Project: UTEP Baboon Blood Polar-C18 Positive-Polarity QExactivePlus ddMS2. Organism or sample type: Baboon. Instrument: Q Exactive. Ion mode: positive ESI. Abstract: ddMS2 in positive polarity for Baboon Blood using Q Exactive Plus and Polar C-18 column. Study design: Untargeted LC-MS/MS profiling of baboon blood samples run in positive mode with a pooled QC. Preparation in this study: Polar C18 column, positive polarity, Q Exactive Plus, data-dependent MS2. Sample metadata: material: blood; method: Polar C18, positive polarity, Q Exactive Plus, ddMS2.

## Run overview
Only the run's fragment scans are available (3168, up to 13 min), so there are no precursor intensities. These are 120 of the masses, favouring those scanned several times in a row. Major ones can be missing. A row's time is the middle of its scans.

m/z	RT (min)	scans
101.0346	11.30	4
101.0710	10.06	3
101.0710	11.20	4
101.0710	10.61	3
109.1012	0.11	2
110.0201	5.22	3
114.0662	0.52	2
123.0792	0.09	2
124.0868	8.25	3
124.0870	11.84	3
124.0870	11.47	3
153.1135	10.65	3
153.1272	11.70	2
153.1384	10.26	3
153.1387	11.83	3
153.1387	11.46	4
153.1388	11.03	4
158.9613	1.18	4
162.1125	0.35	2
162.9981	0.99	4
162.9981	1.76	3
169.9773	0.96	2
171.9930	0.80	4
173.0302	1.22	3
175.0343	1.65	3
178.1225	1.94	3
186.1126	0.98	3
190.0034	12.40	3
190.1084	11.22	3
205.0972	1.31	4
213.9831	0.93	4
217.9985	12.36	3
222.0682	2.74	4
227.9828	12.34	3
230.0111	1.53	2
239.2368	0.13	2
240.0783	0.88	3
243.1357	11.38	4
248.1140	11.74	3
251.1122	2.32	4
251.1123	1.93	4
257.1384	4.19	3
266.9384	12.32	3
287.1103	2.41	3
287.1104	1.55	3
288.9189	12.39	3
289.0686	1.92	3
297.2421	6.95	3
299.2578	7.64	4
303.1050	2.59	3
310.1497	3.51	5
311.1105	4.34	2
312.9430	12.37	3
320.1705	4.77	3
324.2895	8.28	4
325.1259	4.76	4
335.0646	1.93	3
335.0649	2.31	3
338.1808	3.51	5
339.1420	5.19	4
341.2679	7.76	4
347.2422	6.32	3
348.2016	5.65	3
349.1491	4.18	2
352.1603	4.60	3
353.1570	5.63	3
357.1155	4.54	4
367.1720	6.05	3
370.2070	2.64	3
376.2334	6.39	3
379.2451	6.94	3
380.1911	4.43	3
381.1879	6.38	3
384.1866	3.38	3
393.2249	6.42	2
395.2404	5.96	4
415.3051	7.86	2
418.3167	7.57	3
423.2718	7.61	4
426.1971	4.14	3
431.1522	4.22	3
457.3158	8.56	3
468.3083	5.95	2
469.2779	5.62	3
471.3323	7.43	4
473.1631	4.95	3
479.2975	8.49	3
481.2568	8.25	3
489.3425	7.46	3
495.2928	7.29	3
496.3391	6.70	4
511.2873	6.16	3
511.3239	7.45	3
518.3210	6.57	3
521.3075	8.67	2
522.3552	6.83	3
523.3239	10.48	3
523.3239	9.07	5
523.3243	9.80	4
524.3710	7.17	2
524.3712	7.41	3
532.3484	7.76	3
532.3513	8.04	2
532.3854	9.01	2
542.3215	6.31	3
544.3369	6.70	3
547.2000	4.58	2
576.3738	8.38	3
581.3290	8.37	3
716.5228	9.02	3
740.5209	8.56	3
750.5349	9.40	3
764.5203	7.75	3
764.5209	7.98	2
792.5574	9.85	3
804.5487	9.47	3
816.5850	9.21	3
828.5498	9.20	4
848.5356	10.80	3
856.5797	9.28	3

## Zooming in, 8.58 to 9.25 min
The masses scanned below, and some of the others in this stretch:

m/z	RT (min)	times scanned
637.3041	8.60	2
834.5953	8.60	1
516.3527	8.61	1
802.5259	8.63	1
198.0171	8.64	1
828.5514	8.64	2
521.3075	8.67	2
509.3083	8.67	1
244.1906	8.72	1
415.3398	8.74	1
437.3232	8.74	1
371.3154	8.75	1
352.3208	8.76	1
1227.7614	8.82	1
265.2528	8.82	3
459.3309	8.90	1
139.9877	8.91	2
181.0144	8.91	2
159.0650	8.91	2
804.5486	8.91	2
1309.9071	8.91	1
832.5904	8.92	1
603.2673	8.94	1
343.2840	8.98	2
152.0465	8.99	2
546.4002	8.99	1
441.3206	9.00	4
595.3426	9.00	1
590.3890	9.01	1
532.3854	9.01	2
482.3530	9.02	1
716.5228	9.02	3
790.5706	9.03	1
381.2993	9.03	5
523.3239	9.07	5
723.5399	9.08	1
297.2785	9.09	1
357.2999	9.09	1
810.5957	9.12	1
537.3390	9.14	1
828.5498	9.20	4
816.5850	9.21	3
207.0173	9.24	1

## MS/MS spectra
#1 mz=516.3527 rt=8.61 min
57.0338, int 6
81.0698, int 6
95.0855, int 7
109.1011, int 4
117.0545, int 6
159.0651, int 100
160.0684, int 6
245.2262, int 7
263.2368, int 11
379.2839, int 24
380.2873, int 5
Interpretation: [M+NH4]+ of C27H46O8; a weak lead is 2,3-diacetyloxypropyl 12-acetyloxyoctadec-9-enoate, CCCCCCC(CC=CCCCCCCCC(=O)OCC(COC(C)=O)OC(C)=O)OC(C)=O or something close to it. Class: Glycerolipids.
Peak formulas, by exact mass: 379.2839 = C23H39O4+; 263.2368 = C18H31O+; 245.2262 = C18H29+; 159.0651 = C7H11O4+; 117.0545 = C5H9O3+; 109.1011 = C8H13+; 95.0855 = C7H11+; 81.0698 = C6H9+; 57.0338 = C3H5O+

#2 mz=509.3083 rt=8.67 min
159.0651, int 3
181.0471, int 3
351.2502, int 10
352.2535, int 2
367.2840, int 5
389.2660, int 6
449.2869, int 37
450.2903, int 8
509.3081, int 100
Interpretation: Likely formula C26H46O8 ([M+Na]+, ion C26H46NaO8+).
Candidates for C26H46O8 [M+Na]+, with the chance of each: 0.15 CCCCCCC(CCCCCCCCCC(=O)OCC(COC(C)=O)OC(C)=O)OC(C)=O (in silico); 0.05 CCCCCC(CCCCCCCCCCC(=O)OCC(COC(C)=O)OC(C)=O)OC(C)=O (in silico); 0.80 something else
Peak formulas, by exact mass: 509.3081 = precursor; 449.2869 = C24H42NaO6+; 389.2660 = C22H38NaO4+; 367.2840 = C22H39O4+; 351.2502 = C19H36NaO4+; 181.0471 = C7H10NaO4+; 159.0651 = C7H11O4+

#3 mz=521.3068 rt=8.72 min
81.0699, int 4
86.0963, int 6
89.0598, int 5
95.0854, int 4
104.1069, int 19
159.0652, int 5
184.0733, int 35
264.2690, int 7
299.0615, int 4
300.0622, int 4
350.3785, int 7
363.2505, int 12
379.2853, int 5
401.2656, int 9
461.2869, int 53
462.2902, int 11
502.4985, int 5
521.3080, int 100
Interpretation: Comes out with scan 1, and the two masses fit one molecule, C27H46O8, as [M+NH4]+ there and [M+Na]+ here. Without that clue: Mass differences fit C2H4O2 to 461.2869. By mass alone: 159.0652 C7H11O4+, 104.1069 C5H14NO+, 95.0854 C7H11+, 89.0598 C4H9O2+, 86.0963 C5H12N+, 81.0699 C6H9+. Often a marker: 104.1069 (choline); isomers are possible. Formula: undetermined. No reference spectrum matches.

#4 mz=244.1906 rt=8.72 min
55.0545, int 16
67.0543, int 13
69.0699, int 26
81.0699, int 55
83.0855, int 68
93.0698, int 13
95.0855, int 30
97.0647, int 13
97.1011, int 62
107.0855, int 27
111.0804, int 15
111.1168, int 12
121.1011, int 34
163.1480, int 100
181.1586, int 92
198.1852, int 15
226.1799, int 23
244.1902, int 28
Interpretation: Level 3: related to the [M+H]+ ion of Brassylic acid, O=C(O)CCCCCCCCCCCC(=O)O, with +HN -O (-0.9840 Da). Ion C13H26NO3+, neutral C13H25NO3. Likely change: O replaced by NH (such as acid to amide). Treat the relationship as a lead only.
Peak formulas, by exact mass: 244.1902 = precursor; 226.1799 = C13H24NO2+; 198.1852 = C12H24NO+; 181.1586 = C12H21O+; 163.1480 = C12H19+; 121.1011 = C9H13+; 111.0804 = C7H11O+; 107.0855 = C8H11+; 97.1011 = C7H13+; 97.0647 = C6H9O+; 95.0855 = C7H11+; 93.0698 = C7H9+; 83.0855 = C6H11+; 81.0699 = C6H9+; 69.0699 = C5H9+; 67.0543 = C5H7+; 55.0545 = C4H7+

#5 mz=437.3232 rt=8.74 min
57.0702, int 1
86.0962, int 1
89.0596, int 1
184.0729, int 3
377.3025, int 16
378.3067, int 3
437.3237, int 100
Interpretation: Mass differences fit C2H4O2 to 377.3025. By mass alone: 89.0596 C4H9O2+, 86.0962 C5H12N+, 57.0702 C4H9+. Formula: undetermined. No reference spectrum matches.

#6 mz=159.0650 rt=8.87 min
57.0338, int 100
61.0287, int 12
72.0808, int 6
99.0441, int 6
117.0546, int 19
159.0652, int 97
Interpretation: Ion formula C7H11O4+; adduct and structure open.
Candidates, with the chance of each: 0.14 2-acetyloxyprop-1-enyl acetate, CC(=O)OC=C(C)OC(C)=O as [M+H]+; 0.13 [(E)-3-acetyloxyprop-2-enyl] acetate, CC(=O)OC=CCOC(C)=O as [M+H]+; 0.05 Glyceryl diacetate, CC(=O)OCC(CO)OC(C)=O as [M+H-H2O]+; 0.68 something else
Peak formulas, by exact mass: 159.0652 = precursor; 117.0546 = C5H9O3+; 99.0441 = C5H7O2+; 61.0287 = C2H5O2+; 57.0338 = C3H5O+

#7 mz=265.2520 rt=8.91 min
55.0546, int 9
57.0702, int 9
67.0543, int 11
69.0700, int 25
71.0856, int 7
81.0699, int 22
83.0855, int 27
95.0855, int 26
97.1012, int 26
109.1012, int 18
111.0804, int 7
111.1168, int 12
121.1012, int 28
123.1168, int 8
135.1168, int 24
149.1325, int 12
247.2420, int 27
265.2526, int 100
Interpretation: Ion formula C18H33O+; adduct and structure open. Class: Fatty Acyls.
Peak formulas, by exact mass: 265.2526 = precursor; 247.2420 = C18H31+; 149.1325 = C11H17+; 135.1168 = C10H15+; 123.1168 = C9H15+; 121.1012 = C9H13+; 111.1168 = C8H15+; 111.0804 = C7H11O+; 109.1012 = C8H13+; 97.1012 = C7H13+; 95.0855 = C7H11+; 83.0855 = C6H11+; 81.0699 = C6H9+; 71.0856 = C5H11+; 69.0700 = C5H9+; 67.0543 = C5H7+; 57.0702 = C4H9+; 55.0546 = C4H7+

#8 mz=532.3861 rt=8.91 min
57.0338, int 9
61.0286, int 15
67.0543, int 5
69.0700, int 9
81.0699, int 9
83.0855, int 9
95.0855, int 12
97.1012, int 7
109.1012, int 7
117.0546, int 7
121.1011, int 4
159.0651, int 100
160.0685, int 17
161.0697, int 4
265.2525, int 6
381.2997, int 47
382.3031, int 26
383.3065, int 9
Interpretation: By mass alone: 159.0651 C7H11O4+, 117.0546 C5H9O3+, 109.1012 C8H13+, 97.1012 C7H13+, 95.0855 C7H11+, 83.0855 C6H11+, 81.0699 C6H9+, 69.0700 C5H9+, 61.0286 C2H5O2+, 57.0338 C3H5O+. Formula: undetermined. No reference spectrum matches.

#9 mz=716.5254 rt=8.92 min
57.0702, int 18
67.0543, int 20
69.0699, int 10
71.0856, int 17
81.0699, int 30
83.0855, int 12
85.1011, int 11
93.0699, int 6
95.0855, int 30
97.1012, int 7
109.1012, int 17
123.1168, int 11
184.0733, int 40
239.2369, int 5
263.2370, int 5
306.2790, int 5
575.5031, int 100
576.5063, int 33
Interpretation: Ion formula C39H75NO8P+; adduct and structure open. Class: Glycerophospholipids. This scan alone may not settle the call.
Peak formulas, by exact mass: 575.5031 = C37H67O4+; 306.2790 = C20H36NO+; 263.2370 = C18H31O+; 239.2369 = C16H31O+; 184.0733 = C5H15NO4P+; 123.1168 = C9H15+; 109.1012 = C8H13+; 97.1012 = C7H13+; 95.0855 = C7H11+; 93.0699 = C7H9+; 85.1011 = C6H13+; 83.0855 = C6H11+; 81.0699 = C6H9+; 71.0856 = C5H11+; 69.0699 = C5H9+; 67.0543 = C5H7+; 57.0702 = C4H9+

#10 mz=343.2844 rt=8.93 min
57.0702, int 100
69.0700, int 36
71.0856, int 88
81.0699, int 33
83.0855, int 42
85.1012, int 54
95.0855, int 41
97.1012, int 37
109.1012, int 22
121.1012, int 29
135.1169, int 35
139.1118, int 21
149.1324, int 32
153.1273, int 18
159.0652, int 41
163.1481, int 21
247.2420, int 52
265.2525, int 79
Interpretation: [M+H]+ of C20H38O4; a weak lead is 9-acetyloxyoctadecanoic acid, CCCCCCCCCC(CCCCCCCC(=O)O)OC(C)=O or something close to it. Class: Fatty Acyls.
Candidates for C20H38O4 [M+H]+, with the chance of each: 0.05 9-acetyloxyoctadecanoic acid, CCCCCCCCCC(CCCCCCCC(=O)O)OC(C)=O; 0.05 12-acetyloxyoctadecanoic acid, CCCCCCC(CCCCCCCCCCC(=O)O)OC(C)=O; 0.05 8-acetyloxyoctadecanoic acid, CCCCCCCCCCC(CCCCCCC(=O)O)OC(C)=O; 0.03 10-acetyloxyoctadecanoic acid, CCCCCCCCC(CCCCCCCCC(=O)O)OC(C)=O; 0.82 something else
Peak formulas, by exact mass: 265.2525 = C18H33O+; 247.2420 = C18H31+; 163.1481 = C12H19+; 159.0652 = C7H11O4+; 153.1273 = C10H17O+; 149.1324 = C11H17+; 139.1118 = C9H15O+; 135.1169 = C10H15+; 121.1012 = C9H13+; 109.1012 = C8H13+; 97.1012 = C7H13+; 95.0855 = C7H11+; 85.1012 = C6H13+; 83.0855 = C6H11+; 81.0699 = C6H9+; 71.0856 = C5H11+; 69.0700 = C5H9+; 57.0702 = C4H9+

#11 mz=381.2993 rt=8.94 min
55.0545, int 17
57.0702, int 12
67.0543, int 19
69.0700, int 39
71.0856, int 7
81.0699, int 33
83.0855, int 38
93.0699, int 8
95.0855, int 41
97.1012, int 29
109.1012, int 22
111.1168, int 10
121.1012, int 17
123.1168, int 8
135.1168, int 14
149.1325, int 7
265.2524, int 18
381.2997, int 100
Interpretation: Ion formula C23H41O4+; adduct and structure open. Class: Glycerolipids.
Peak formulas, by exact mass: 381.2997 = precursor; 265.2524 = C18H33O+; 149.1325 = C11H17+; 135.1168 = C10H15+; 123.1168 = C9H15+; 121.1012 = C9H13+; 111.1168 = C8H15+; 109.1012 = C8H13+; 97.1012 = C7H13+; 95.0855 = C7H11+; 93.0699 = C7H9+; 83.0855 = C6H11+; 81.0699 = C6H9+; 71.0856 = C5H11+; 69.0700 = C5H9+; 67.0543 = C5H7+; 57.0702 = C4H9+; 55.0545 = C4H7+

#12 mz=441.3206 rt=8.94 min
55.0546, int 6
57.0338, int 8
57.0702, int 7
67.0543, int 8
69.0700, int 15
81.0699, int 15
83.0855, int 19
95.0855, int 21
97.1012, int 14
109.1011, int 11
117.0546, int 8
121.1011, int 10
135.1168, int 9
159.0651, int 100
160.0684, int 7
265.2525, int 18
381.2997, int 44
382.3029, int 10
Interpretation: Likely formula C25H44O6 ([M+H]+, ion C25H45O6+). Class: Glycerolipids.
Peak formulas, by exact mass: 381.2997 = C23H41O4+; 265.2525 = C18H33O+; 159.0651 = C7H11O4+; 135.1168 = C10H15+; 121.1011 = C9H13+; 117.0546 = C5H9O3+; 109.1011 = C8H13+; 97.1012 = C7H13+; 95.0855 = C7H11+; 83.0855 = C6H11+; 81.0699 = C6H9+; 69.0700 = C5H9+; 67.0543 = C5H7+; 57.0702 = C4H9+; 57.0338 = C3H5O+; 55.0546 = C4H7+

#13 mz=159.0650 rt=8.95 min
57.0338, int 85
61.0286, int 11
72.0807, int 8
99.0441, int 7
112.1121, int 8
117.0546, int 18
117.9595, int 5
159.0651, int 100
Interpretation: Ion formula C7H11O4+; adduct and structure open.
Candidates, with the chance of each: 0.14 2-acetyloxyprop-1-enyl acetate, CC(=O)OC=C(C)OC(C)=O as [M+H]+; 0.13 [(E)-3-acetyloxyprop-2-enyl] acetate, CC(=O)OC=CCOC(C)=O as [M+H]+; 0.05 Glyceryl diacetate, CC(=O)OCC(CO)OC(C)=O as [M+H-H2O]+; 0.68 something else
Peak formulas, by exact mass: 159.0651 = precursor; 117.0546 = C5H9O3+; 99.0441 = C5H7O2+; 61.0286 = C2H5O2+; 57.0338 = C3H5O+

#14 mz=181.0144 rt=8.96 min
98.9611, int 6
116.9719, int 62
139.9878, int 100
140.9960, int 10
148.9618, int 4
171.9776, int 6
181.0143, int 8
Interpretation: Likely inorganic or metal-containing ion.

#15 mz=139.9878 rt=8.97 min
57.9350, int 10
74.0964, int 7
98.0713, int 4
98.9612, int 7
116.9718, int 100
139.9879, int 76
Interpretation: Likely inorganic or metal-containing ion. This scan alone may not settle the call.

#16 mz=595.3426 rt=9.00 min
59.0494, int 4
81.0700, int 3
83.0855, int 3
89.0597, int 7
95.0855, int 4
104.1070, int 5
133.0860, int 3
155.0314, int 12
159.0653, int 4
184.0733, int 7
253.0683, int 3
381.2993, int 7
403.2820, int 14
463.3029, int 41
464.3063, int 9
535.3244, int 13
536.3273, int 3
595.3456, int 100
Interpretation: By mass alone: 159.0653 C7H11O4+, 133.0860 C6H13O3+, 104.1070 C5H14NO+, 95.0855 C7H11+, 89.0597 C4H9O2+, 83.0855 C6H11+, 81.0700 C6H9+, 59.0494 C3H7O+. Often a marker: 89.0597 (polyethylene glycol unit); isomers are possible. Formula: undetermined. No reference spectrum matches.

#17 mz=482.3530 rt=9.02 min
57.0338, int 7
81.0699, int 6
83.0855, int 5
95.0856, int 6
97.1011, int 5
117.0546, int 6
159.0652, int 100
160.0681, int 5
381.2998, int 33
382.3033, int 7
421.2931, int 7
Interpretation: By mass alone: 159.0652 C7H11O4+, 117.0546 C5H9O3+, 95.0856 C7H11+, 81.0699 C6H9+, 57.0338 C3H5O+. Formula: undetermined. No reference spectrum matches.

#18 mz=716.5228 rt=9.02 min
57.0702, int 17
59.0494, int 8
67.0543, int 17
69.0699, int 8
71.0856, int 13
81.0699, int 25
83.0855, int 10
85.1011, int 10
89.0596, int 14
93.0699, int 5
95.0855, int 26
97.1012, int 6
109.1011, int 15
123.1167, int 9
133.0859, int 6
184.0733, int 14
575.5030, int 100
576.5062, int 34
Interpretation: Ion formula C39H75NO8P+; adduct and structure open. Class: Glycerophospholipids.
Peak formulas, by exact mass: 575.5030 = C37H67O4+; 184.0733 = C5H15NO4P+; 123.1167 = C9H15+; 109.1011 = C8H13+; 97.1012 = C7H13+; 95.0855 = C7H11+; 93.0699 = C7H9+; 85.1011 = C6H13+; 83.0855 = C6H11+; 81.0699 = C6H9+; 71.0856 = C5H11+; 69.0699 = C5H9+; 67.0543 = C5H7+; 59.0494 = C3H7O+; 57.0702 = C4H9+

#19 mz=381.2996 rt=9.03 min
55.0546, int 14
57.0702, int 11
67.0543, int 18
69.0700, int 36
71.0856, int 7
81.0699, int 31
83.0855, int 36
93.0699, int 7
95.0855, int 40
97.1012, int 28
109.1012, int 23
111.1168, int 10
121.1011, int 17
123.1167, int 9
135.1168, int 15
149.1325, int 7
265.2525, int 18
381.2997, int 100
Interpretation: Ion formula C23H41O4+; adduct and structure open. Class: Glycerolipids.
Peak formulas, by exact mass: 381.2997 = precursor; 265.2525 = C18H33O+; 149.1325 = C11H17+; 135.1168 = C10H15+; 123.1167 = C9H15+; 121.1011 = C9H13+; 111.1168 = C8H15+; 109.1012 = C8H13+; 97.1012 = C7H13+; 95.0855 = C7H11+; 93.0699 = C7H9+; 83.0855 = C6H11+; 81.0699 = C6H9+; 71.0856 = C5H11+; 69.0700 = C5H9+; 67.0543 = C5H7+; 57.0702 = C4H9+; 55.0546 = C4H7+

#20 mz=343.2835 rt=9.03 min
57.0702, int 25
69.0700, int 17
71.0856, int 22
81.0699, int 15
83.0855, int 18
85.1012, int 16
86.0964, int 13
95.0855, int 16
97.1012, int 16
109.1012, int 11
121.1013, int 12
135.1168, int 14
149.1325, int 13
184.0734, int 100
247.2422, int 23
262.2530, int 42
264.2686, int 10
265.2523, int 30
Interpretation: By mass alone: 135.1168 C10H15+, 121.1013 C9H13+, 109.1012 C8H13+, 97.1012 C7H13+, 95.0855 C7H11+, 86.0964 C5H12N+, 85.1012 C6H13+, 83.0855 C6H11+, 81.0699 C6H9+, 71.0856 C5H11+, 69.0700 C5H9+, 57.0702 C4H9+. Formula: undetermined. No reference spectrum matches.

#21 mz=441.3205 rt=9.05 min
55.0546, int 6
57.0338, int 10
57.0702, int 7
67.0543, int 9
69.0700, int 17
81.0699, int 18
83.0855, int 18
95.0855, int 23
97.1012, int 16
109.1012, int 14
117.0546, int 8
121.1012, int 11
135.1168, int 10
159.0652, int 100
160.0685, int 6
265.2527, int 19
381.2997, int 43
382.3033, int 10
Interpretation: Likely formula C25H44O6 ([M+H]+, ion C25H45O6+). Class: Glycerolipids.
Peak formulas, by exact mass: 381.2997 = C23H41O4+; 265.2527 = C18H33O+; 159.0652 = C7H11O4+; 135.1168 = C10H15+; 121.1012 = C9H13+; 117.0546 = C5H9O3+; 109.1012 = C8H13+; 97.1012 = C7H13+; 95.0855 = C7H11+; 83.0855 = C6H11+; 81.0699 = C6H9+; 69.0700 = C5H9+; 67.0543 = C5H7+; 57.0702 = C4H9+; 57.0338 = C3H5O+; 55.0546 = C4H7+

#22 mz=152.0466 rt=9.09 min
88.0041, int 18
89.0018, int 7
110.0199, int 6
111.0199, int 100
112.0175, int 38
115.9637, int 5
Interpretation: Ranked ion formulas (unconfirmed): C9H7NNa+, score 0.09. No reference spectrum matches.

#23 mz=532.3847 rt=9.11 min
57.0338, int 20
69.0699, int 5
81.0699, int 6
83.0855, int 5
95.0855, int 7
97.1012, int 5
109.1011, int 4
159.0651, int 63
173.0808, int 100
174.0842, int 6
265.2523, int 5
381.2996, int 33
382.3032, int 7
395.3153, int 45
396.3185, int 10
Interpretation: Likely formula C28H50O8 ([M+NH4]+, ion C28H54NO8+). This ion alone may not settle the call.
Peak formulas, by exact mass: 395.3153 = C24H43O4+; 381.2996 = C23H41O4+; 265.2523 = C18H33O+; 173.0808 = C8H13O4+; 159.0651 = C7H11O4+; 109.1011 = C8H13+; 97.1012 = C7H13+; 95.0855 = C7H11+; 83.0855 = C6H11+; 81.0699 = C6H9+; 69.0699 = C5H9+; 57.0338 = C3H5O+

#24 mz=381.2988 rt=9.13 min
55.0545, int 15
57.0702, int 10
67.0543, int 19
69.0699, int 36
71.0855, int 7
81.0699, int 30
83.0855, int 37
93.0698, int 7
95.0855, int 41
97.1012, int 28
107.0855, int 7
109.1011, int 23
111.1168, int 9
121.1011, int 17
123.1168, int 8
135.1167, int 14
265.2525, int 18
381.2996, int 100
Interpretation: Ion formula C23H41O4+; adduct and structure open. Class: Glycerolipids.
Peak formulas, by exact mass: 381.2996 = precursor; 265.2525 = C18H33O+; 135.1167 = C10H15+; 123.1168 = C9H15+; 121.1011 = C9H13+; 111.1168 = C8H15+; 109.1011 = C8H13+; 107.0855 = C8H11+; 97.1012 = C7H13+; 95.0855 = C7H11+; 93.0698 = C7H9+; 83.0855 = C6H11+; 81.0699 = C6H9+; 71.0855 = C5H11+; 69.0699 = C5H9+; 67.0543 = C5H7+; 57.0702 = C4H9+; 55.0545 = C4H7+

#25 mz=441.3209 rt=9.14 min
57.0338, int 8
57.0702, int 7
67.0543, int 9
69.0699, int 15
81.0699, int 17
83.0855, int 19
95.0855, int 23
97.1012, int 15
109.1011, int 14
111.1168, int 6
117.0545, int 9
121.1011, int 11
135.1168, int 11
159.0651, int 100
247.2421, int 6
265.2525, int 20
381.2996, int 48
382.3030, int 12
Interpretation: Likely formula C25H44O6 ([M+H]+, ion C25H45O6+). Class: Glycerolipids.
Peak formulas, by exact mass: 381.2996 = C23H41O4+; 265.2525 = C18H33O+; 247.2421 = C18H31+; 159.0651 = C7H11O4+; 135.1168 = C10H15+; 121.1011 = C9H13+; 117.0545 = C5H9O3+; 111.1168 = C8H15+; 109.1011 = C8H13+; 97.1012 = C7H13+; 95.0855 = C7H11+; 83.0855 = C6H11+; 81.0699 = C6H9+; 69.0699 = C5H9+; 67.0543 = C5H7+; 57.0702 = C4H9+; 57.0338 = C3H5O+

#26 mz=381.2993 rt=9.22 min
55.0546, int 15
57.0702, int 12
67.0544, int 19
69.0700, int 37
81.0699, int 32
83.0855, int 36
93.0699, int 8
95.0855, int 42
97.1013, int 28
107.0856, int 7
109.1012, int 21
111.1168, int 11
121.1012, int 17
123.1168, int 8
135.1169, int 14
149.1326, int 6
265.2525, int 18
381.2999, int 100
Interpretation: Ion formula C23H41O4+; adduct and structure open. Class: Glycerolipids.
Peak formulas, by exact mass: 381.2999 = precursor; 265.2525 = C18H33O+; 149.1326 = C11H17+; 135.1169 = C10H15+; 123.1168 = C9H15+; 121.1012 = C9H13+; 111.1168 = C8H15+; 109.1012 = C8H13+; 107.0856 = C8H11+; 97.1013 = C7H13+; 95.0855 = C7H11+; 93.0699 = C7H9+; 83.0855 = C6H11+; 81.0699 = C6H9+; 69.0700 = C5H9+; 67.0544 = C5H7+; 57.0702 = C4H9+; 55.0546 = C4H7+

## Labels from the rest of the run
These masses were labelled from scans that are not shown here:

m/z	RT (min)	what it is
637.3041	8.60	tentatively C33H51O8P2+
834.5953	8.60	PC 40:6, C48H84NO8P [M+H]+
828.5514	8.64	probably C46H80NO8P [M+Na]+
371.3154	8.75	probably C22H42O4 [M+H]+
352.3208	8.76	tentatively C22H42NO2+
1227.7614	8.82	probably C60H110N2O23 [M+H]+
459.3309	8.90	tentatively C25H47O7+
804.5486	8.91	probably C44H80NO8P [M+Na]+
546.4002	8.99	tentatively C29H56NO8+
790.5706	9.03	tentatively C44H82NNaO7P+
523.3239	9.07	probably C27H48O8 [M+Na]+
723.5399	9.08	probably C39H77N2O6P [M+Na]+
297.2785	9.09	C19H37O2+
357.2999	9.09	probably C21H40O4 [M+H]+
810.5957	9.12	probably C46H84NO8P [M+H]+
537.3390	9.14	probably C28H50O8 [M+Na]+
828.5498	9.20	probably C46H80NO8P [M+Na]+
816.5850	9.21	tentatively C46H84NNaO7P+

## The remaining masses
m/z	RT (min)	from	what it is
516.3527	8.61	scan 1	tentatively 2,3-diacetyloxypropyl 12-acetyloxyoctadec-9-enoate or an isomer, C27H46O8 [M+NH4]+
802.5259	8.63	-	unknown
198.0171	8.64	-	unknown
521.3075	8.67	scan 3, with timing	probably [M+Na]+ of the molecule that gives 516.3527 (C27H46O8)
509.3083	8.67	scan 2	probably C26H46O8 [M+Na]+
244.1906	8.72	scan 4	probably C13H25NO3 [M+H]+
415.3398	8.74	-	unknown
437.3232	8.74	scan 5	unknown
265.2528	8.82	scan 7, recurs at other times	C18H33O+ (perhaps background, or a peak's tail)
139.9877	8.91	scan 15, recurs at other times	probably an inorganic or metal-containing ion (perhaps background, or a peak's tail)
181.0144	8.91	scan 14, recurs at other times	probably an inorganic or metal-containing ion (perhaps background, or a peak's tail)
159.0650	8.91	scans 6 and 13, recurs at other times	C7H11O4+ (perhaps background, or a peak's tail)
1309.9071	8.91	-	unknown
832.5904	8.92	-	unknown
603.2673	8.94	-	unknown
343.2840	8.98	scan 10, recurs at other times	tentatively 9-acetyloxyoctadecanoic acid or an isomer, C20H38O4 [M+H]+ (perhaps background, or a peak's tail)
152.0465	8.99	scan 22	unknown
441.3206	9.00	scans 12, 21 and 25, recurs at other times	probably C25H44O6 [M+H]+ (perhaps background, or a peak's tail)
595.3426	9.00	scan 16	unknown
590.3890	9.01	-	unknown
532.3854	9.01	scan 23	probably C28H50O8 [M+NH4]+
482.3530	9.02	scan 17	unknown
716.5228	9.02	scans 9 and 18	probably C39H75NO8P+
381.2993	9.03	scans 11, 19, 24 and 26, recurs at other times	C23H41O4+ (perhaps background, or a peak's tail)
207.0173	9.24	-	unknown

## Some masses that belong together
- At 8.61 min, 2 masses probably come from one molecule, tentatively 2,3-diacetyloxypropyl 12-acetyloxyoctadec-9-enoate or an isomer (C27H46O8): 516.3527 [M+NH4]+ and 521.3075 [M+Na]+.